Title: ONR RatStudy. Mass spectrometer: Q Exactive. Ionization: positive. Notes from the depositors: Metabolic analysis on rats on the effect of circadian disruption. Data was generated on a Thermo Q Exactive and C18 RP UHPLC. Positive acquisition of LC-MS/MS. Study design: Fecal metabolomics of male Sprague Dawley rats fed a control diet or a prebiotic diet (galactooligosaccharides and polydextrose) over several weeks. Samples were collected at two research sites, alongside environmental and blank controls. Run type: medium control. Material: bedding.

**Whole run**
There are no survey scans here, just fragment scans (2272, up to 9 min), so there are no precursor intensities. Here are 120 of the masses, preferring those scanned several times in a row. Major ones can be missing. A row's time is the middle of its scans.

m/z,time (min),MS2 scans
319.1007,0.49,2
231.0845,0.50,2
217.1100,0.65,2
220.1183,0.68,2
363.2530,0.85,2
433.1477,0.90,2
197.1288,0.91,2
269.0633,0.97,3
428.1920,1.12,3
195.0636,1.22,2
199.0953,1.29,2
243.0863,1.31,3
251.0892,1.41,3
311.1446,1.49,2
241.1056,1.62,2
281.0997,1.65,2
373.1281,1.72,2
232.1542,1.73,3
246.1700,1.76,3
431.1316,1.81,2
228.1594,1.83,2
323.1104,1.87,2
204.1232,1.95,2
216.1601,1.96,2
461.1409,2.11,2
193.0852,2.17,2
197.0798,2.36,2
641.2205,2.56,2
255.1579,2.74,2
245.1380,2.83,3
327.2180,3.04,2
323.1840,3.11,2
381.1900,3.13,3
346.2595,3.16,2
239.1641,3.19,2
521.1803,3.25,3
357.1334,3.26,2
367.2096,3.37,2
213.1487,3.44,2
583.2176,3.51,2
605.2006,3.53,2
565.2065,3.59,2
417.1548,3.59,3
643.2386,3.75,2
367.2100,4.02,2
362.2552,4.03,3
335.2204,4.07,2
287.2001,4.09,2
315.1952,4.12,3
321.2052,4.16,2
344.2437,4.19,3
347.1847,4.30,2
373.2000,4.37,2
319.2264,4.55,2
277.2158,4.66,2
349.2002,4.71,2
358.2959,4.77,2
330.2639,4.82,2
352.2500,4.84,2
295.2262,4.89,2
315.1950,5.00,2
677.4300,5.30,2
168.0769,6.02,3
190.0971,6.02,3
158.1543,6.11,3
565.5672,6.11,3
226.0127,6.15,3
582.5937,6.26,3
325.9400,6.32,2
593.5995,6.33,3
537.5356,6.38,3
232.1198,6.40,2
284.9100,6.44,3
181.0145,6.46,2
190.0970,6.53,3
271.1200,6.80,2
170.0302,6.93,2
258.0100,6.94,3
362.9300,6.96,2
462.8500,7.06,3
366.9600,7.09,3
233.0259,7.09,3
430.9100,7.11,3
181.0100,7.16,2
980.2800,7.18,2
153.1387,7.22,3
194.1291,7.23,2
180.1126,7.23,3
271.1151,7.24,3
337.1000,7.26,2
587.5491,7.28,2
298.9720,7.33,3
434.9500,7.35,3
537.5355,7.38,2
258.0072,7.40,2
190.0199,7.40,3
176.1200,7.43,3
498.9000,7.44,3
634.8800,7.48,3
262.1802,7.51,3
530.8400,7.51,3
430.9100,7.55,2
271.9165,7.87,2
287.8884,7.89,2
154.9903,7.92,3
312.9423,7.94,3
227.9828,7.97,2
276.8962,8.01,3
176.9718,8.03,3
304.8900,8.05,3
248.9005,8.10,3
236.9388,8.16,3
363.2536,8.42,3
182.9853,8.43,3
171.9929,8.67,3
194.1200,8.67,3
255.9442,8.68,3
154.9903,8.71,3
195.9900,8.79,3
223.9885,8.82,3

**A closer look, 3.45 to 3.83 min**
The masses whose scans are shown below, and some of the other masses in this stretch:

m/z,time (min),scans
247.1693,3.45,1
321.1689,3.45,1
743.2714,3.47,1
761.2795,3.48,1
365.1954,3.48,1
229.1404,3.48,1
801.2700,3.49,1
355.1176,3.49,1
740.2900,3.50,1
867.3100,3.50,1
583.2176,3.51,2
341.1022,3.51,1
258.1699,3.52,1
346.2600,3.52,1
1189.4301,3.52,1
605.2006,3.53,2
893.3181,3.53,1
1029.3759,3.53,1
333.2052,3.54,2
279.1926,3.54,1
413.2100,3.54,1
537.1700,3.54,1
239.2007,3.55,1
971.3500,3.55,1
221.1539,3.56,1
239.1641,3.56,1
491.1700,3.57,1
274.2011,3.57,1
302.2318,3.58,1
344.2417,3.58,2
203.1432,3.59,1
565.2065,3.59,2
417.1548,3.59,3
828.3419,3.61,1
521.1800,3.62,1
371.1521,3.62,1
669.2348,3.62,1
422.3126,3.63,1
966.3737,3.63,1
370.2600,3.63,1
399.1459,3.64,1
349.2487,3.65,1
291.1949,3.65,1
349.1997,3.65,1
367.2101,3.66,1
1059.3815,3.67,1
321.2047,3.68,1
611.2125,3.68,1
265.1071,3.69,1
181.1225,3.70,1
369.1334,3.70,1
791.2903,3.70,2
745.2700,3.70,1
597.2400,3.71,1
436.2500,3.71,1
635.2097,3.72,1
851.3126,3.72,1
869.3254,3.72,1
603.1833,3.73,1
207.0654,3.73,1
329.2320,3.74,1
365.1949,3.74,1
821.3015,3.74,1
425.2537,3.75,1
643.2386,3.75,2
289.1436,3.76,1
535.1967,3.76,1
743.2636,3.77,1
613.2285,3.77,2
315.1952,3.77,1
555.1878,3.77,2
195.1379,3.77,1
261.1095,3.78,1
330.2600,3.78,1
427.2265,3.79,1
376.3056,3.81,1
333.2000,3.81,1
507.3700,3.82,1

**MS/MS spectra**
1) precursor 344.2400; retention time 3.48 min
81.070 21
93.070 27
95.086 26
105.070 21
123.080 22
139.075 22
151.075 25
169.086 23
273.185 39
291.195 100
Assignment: Low-mass fragments fit 105.070 C8H9+, 95.086 C7H11+, 93.070 C7H9+, 81.070 C6H9+.

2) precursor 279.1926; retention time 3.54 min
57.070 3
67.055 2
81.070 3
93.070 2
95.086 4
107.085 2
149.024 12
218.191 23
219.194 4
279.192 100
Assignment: Low-mass fragments fit 95.086 C7H11+, 81.070 C6H9+, 67.055 C5H7+, 57.070 C4H9+.

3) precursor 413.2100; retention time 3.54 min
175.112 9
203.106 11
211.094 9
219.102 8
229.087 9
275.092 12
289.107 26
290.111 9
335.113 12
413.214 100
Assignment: No annotation.

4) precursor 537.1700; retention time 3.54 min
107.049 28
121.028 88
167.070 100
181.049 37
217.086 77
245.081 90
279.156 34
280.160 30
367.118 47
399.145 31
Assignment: Not annotated.

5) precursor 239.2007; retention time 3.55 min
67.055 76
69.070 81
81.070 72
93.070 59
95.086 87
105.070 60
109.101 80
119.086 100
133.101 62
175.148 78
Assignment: Fragment formulas: 119.086 C9H11+, 109.101 C8H13+, 95.086 C7H11+, 69.070 C5H9+. Likely formula C15H26O2 ([M+H]+, ion C15H27O2+).

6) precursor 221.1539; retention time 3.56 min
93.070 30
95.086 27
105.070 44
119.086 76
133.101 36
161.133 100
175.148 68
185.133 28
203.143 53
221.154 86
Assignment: Peaks explained: 175.148 C13H19+, 161.133 C12H17+, 119.086 C9H11+. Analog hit: 5-(6-Methyl-6-hydroxyheptyl)furan-2(5H)-one | CC(C)(O)CCCCCC1C=CC(=O)O1 | [M+H-H2O]+ | delta +26.0157 | +C2H2. Ion formula C14H21O2+. Reads as C2H2 more (two carbons and a double bond). Treat the relationship as a lead only.

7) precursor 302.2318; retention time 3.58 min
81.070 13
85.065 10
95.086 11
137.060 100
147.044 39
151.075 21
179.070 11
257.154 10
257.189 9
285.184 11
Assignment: Low-mass fragments fit 95.086 C7H11+, 81.070 C6H9+.

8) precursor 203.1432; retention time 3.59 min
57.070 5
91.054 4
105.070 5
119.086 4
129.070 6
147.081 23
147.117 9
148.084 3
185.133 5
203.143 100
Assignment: Peaks explained: 147.117 C11H15+, 147.081 C10H11O+. Ion formula C14H19O+; adduct and structure open.

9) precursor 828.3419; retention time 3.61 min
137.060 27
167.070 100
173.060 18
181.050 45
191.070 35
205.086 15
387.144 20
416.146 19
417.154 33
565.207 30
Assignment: Likely formula C42H50O16 ([M+NH4]+, ion C42H54NO16+).
Candidates for C42H50O16 [M+NH4]+, with the chance of each:
COc1cc(C(O)C(CO)Oc2ccc(C(O)C(CO)Oc3c(OC)cc(C4OCC5C(c6cc(OC)c(O)c(OC)c6)OCC45)cc3OC)cc2OC)ccc1O (20%)
COc1cc(C(O)C(CO)Oc2c(OC)cc(C3OCC4C(c5cc(OC)c(OC(CO)C(O)c6ccc(O)c(OC)c6)c(OC)c5)OCC34)cc2OC)ccc1O (7%)
Phyllostadimer A, COc1cc(C(O)C2COC(c3cc(OC)c(O)c(OC)c3)C(C3COC(C(O)c4ccc(O)c(OC)c4)COC3c3cc(OC)c(O)c(OC)c3)CO2)ccc1O (3%)
none of these (70%)

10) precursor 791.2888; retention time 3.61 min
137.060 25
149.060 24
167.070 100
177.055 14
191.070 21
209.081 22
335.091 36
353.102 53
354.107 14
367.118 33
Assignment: Fragment formulas: 367.118 C21H19O6+, 353.102 C20H17O6+, 335.091 C20H15O5+, 167.070 C9H11O3+, 149.060 C9H9O2+, 137.060 C8H9O2+. Ion formula C42H47O15+; adduct and structure open.

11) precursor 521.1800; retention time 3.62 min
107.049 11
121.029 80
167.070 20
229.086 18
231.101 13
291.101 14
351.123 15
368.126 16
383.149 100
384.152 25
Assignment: Assigned ions: 383.149 C22H23O6+, 121.029 C7H5O2+. Likely formula C29H28O9 ([M+H]+, ion C29H29O9+).

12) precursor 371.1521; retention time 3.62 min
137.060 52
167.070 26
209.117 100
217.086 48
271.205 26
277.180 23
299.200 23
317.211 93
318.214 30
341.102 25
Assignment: No confident match or formula.

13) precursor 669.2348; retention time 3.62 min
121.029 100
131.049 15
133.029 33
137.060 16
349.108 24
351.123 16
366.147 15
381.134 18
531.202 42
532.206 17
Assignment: Candidate ion formulas, none certain: C26H41N2O18+ 0.22; C38H37O11+ 0.13.

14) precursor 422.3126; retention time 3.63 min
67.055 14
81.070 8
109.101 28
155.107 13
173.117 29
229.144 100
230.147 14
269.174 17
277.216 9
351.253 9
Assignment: Peaks explained: 229.144 C12H21O4+, 173.117 C9H17O3+, 109.101 C8H13+, 67.055 C5H7+. Likely the lipid MG 18:1;O3 (C21H40O7, [M+NH4]+).

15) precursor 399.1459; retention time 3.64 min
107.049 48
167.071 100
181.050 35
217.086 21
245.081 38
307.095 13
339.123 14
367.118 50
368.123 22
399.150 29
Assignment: Peaks explained: 367.118 C21H19O6+, 245.081 C14H13O4+, 217.086 C13H13O3+, 181.050 C9H9O4+, 167.071 C9H11O3+, 107.049 C7H7O+. Ion formula C22H23O7+; adduct and structure open.
Candidates, with the chance of each:
COc1cc(C=C2C(=O)OCC2Cc2cc(OC)c(O)c(OC)c2)cc(OC)c1O as [M+H-H2O]+ (in silico) (8%)
Ciwujiatone, COc1cc(C(=O)C2COC(c3cc(OC)c(O)c(OC)c3)C2CO)cc(OC)c1O as [M+H-2H2O]+ (7%)
none of these (85%)

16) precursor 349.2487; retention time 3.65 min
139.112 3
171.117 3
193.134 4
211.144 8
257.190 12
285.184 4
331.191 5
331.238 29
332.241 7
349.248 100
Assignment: Likely formula C20H32N2O3 ([M+H]+, ion C20H33N2O3+).

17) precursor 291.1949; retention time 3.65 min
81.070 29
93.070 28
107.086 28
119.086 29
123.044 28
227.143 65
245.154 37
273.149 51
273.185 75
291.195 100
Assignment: Fragments: 273.185 C18H25O2+, 227.143 C16H19O+. Ion formula C18H27O3+; adduct and structure open.

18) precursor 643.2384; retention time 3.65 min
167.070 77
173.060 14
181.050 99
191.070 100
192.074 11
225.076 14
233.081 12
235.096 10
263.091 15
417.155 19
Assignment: Peaks explained: 191.070 C11H11O3+, 181.050 C9H9O4+. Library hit: HDPP-syringaresinol; C33H38O13; [M+H]+; COc1cc(C(=O)C(CO)Oc2c(OC)cc(C3OCC4C(c5cc(OC)c(O)c(OC)c5)OCC34)cc2OC)cc(OC)c1O.

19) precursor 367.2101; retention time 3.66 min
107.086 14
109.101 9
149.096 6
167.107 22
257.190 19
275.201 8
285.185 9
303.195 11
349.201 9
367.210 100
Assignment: Mass differences fit H2O to 349.201, CH2O2 + H2O to 303.195. Fragments: 257.190 C18H25O+, 167.107 C10H15O2+, 107.086 C8H11+. Likely formula C20H30O6 ([M+H]+, ion C20H31O6+).

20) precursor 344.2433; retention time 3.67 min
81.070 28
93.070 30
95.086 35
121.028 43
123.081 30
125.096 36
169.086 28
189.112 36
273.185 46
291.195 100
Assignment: Tentative composition C18H34NO5+. The call may need more than this one scan.

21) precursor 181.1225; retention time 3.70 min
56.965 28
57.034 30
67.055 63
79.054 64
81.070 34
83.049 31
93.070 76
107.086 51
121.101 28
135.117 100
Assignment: Fragment formulas: 135.117 C10H15+, 107.086 C8H11+, 93.070 C7H9+, 81.070 C6H9+, 79.054 C6H7+, 67.055 C5H7+. Ion formula C11H17O2+; adduct and structure open.

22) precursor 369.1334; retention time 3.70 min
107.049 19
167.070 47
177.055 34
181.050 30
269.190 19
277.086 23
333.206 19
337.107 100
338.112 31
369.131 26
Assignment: Fragment formulas: 337.107 C20H17O5+, 277.086 C18H13O3+, 181.050 C9H9O4+, 177.055 C10H9O3+, 167.070 C9H11O3+, 107.049 C7H7O+. Ion formula C21H21O6+; adduct and structure open.

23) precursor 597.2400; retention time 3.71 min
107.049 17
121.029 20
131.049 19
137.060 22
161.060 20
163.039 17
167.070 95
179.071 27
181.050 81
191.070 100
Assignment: Candidate ion formulas, none certain: C25H41O16+ 0.34.

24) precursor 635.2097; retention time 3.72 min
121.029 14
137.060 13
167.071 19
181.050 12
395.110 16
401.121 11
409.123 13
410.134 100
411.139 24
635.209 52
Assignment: Assigned product ions: 395.110 C20H20NaO7+, 167.071 C9H11O3+, 137.060 C8H9O2+, 121.029 C7H5O2+. Likely formula C32H36O12 ([M+Na]+, ion C32H36NaO12+). Likely class: Furanoid lignans.
Candidates for C32H36O12 [M+Na]+, with the chance of each:
COc1cc(C2OCC3C(c4cc(OC)c(OC(CO)C(=O)c5cc(OC)c(O)c(OC)c5)c(OC)c4)OCC23)ccc1O (in silico) (10%)
none of these (90%)

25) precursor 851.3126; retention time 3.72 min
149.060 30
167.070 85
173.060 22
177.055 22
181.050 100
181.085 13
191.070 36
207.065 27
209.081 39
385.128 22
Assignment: Tentative composition C44H51O17+. This ion alone may not settle the call.

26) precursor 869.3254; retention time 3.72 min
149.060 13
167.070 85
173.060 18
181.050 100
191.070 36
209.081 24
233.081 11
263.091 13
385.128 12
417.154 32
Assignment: Assigned ions: 417.154 C22H25O8+, 209.081 C11H13O4+, 191.070 C11H11O3+, 181.050 C9H9O4+, 173.060 C11H9O2+, 167.070 C9H11O3+. Ion formula C44H53O18+; adduct and structure open.

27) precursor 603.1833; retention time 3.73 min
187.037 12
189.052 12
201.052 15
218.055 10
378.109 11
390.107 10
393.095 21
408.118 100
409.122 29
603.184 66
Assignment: Fragments: 201.052 C10H10NaO3+, 189.052 C9H10NaO3+, 187.037 C9H8NaO3+. Likely formula C31H32O11 ([M+Na]+, ion C31H32NaO11+). Likely class: 2-arylbenzofuran flavonoids.
Candidates for C31H32O11 [M+Na]+, with the chance of each:
COc1cc(C(=O)C(CO)Oc2c(OC)cc(C3Oc4c(OC)cc(C=CC=O)cc4C3CO)cc2OC)ccc1O (in silico) (16%)
none of these (84%)

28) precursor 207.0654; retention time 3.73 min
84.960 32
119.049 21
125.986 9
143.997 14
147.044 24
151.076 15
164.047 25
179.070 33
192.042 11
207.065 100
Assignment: Fragments: 179.070 C10H11O3+, 151.076 C9H11O2+, 147.044 C9H7O2+, 119.049 C8H7O+. Ion formula C11H11O4+; adduct and structure open.

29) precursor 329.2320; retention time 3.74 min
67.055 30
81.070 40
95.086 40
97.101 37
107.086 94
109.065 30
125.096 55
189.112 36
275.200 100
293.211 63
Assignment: Fragments: 275.200 C18H27O2+, 107.086 C8H11+. Ion formula C18H33O5+; adduct and structure open.

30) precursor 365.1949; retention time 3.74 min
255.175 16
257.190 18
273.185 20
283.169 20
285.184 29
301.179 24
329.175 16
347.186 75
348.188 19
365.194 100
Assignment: Assigned product ions: 347.186 C20H27O5+, 301.179 C19H25O3+, 285.184 C19H25O2+, 283.169 C19H23O2+, 273.185 C18H25O2+, 257.190 C18H25O+. Likely formula C20H28O6 ([M+H]+, ion C20H29O6+).

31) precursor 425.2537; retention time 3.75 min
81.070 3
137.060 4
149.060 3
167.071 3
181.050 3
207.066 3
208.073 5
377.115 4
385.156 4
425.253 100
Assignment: Low-mass fragments fit 81.070 C6H9+.

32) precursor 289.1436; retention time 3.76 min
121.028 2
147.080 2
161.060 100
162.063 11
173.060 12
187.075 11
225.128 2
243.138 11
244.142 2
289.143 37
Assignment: Assigned ions: 243.138 C16H19O2+, 187.075 C12H11O2+, 173.060 C11H9O2+, 161.060 C10H9O2+. Ion formula C17H21O4+; adduct and structure open. Likely class: Prenol lipids.

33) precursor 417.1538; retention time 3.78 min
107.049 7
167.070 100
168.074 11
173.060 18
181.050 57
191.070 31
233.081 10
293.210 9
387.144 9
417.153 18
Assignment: Assigned product ions: 191.070 C11H11O3+, 181.050 C9H9O4+, 173.060 C11H9O2+, 167.070 C9H11O3+. Ion formula C22H25O8+; adduct and structure open. Likely class: Furanoid lignans.

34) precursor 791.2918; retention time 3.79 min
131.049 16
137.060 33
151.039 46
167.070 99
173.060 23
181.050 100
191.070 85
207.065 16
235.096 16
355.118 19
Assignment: Assigned product ions: 181.050 C9H9O4+, 167.070 C9H11O3+. Tentative composition C42H47O15+.

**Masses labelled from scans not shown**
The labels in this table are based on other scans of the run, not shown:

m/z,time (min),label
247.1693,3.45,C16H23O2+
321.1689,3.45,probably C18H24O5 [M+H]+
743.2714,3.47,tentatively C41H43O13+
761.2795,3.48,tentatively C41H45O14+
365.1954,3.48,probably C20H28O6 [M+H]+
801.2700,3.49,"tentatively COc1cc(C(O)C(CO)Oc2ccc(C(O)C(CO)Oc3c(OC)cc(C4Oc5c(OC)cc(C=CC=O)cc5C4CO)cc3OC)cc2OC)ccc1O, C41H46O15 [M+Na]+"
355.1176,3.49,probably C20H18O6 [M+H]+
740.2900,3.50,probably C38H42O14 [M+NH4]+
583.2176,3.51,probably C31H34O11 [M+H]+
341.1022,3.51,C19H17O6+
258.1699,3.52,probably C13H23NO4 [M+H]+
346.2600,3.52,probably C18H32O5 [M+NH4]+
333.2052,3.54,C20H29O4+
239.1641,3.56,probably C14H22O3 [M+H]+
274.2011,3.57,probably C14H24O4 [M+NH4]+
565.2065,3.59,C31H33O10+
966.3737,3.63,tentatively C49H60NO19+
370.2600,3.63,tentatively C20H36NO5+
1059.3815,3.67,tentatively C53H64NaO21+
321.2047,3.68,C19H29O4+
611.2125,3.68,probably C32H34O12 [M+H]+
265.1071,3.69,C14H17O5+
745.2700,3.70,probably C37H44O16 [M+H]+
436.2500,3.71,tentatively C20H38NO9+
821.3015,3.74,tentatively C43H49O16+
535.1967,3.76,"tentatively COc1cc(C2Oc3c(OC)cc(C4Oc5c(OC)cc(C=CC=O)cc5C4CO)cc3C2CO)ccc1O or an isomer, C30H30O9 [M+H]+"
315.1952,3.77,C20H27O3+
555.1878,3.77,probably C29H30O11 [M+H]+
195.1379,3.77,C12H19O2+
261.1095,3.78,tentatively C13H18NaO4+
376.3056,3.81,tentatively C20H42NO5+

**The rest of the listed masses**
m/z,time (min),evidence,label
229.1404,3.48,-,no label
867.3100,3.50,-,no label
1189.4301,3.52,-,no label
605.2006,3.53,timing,probably [M+Na]+ of the molecule that gives 583.2176 (C31H34O11)
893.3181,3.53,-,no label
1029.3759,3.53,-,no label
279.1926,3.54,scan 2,no label
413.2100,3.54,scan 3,no label
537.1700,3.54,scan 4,no label
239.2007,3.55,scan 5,probably C15H26O2 [M+H]+
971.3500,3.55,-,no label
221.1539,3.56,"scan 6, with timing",probably [M+H-H2O]+ of the molecule that gives 239.1641 (C14H22O3)
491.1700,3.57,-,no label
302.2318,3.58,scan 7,no label
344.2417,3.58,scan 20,tentatively C18H34NO5+
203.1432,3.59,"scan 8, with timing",probably [M+H-2H2O]+ of the molecule that gives 239.1641 (C14H22O3)
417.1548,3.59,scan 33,C22H25O8+
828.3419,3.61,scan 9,probably C42H50O16 [M+NH4]+
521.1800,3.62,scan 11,probably C29H28O9 [M+H]+
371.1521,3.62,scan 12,no label
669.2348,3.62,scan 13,no label
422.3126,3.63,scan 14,"likely MG 18:1;O3, C21H40O7 [M+NH4]+"
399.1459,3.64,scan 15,C22H23O7+
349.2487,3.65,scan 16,probably C20H32N2O3 [M+H]+
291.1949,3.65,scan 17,C18H27O3+
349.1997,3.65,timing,probably [M+H-H2O]+ of the molecule that gives 367.2101 (C20H30O6)
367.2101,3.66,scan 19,probably C20H30O6 [M+H]+
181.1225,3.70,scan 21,C11H17O2+
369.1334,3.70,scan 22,C21H21O6+
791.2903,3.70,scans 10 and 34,C42H47O15+
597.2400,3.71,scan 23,no label
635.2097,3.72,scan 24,probably C32H36O12 [M+Na]+
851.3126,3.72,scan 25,tentatively C44H51O17+
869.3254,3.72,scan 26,C44H53O18+
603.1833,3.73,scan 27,probably C31H32O11 [M+Na]+
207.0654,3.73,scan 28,C11H11O4+
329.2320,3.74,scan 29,C18H33O5+
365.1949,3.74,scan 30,probably C20H28O6 [M+H]+
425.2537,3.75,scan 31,no label
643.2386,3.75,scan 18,"putatively HDPP-syringaresinol, C33H38O13 [M+H]+"
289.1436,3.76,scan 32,C17H21O4+
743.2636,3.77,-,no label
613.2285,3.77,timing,probably [M+H]+ of the molecule that gives 635.2097 (C32H36O12)
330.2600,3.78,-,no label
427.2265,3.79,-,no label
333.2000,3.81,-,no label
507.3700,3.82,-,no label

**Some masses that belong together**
- At 3.51 min, 2 masses probably come from one molecule, C31H34O11: 583.2176 [M+H]+ and 605.2006 [M+Na]+.
- At 3.56 min, 3 masses probably come from one molecule, C14H22O3: 239.1641 [M+H]+, 221.1539 [M+H-H2O]+ and 203.1432 [M+H-2H2O]+.
- At 3.66 min, 2 masses probably come from one molecule, C20H30O6: 367.2101 [M+H]+ and 349.1997 [M+H-H2O]+.
- At 3.72 min, 2 masses probably come from one molecule, C32H36O12: 635.2097 [M+Na]+ and 613.2285 [M+H]+.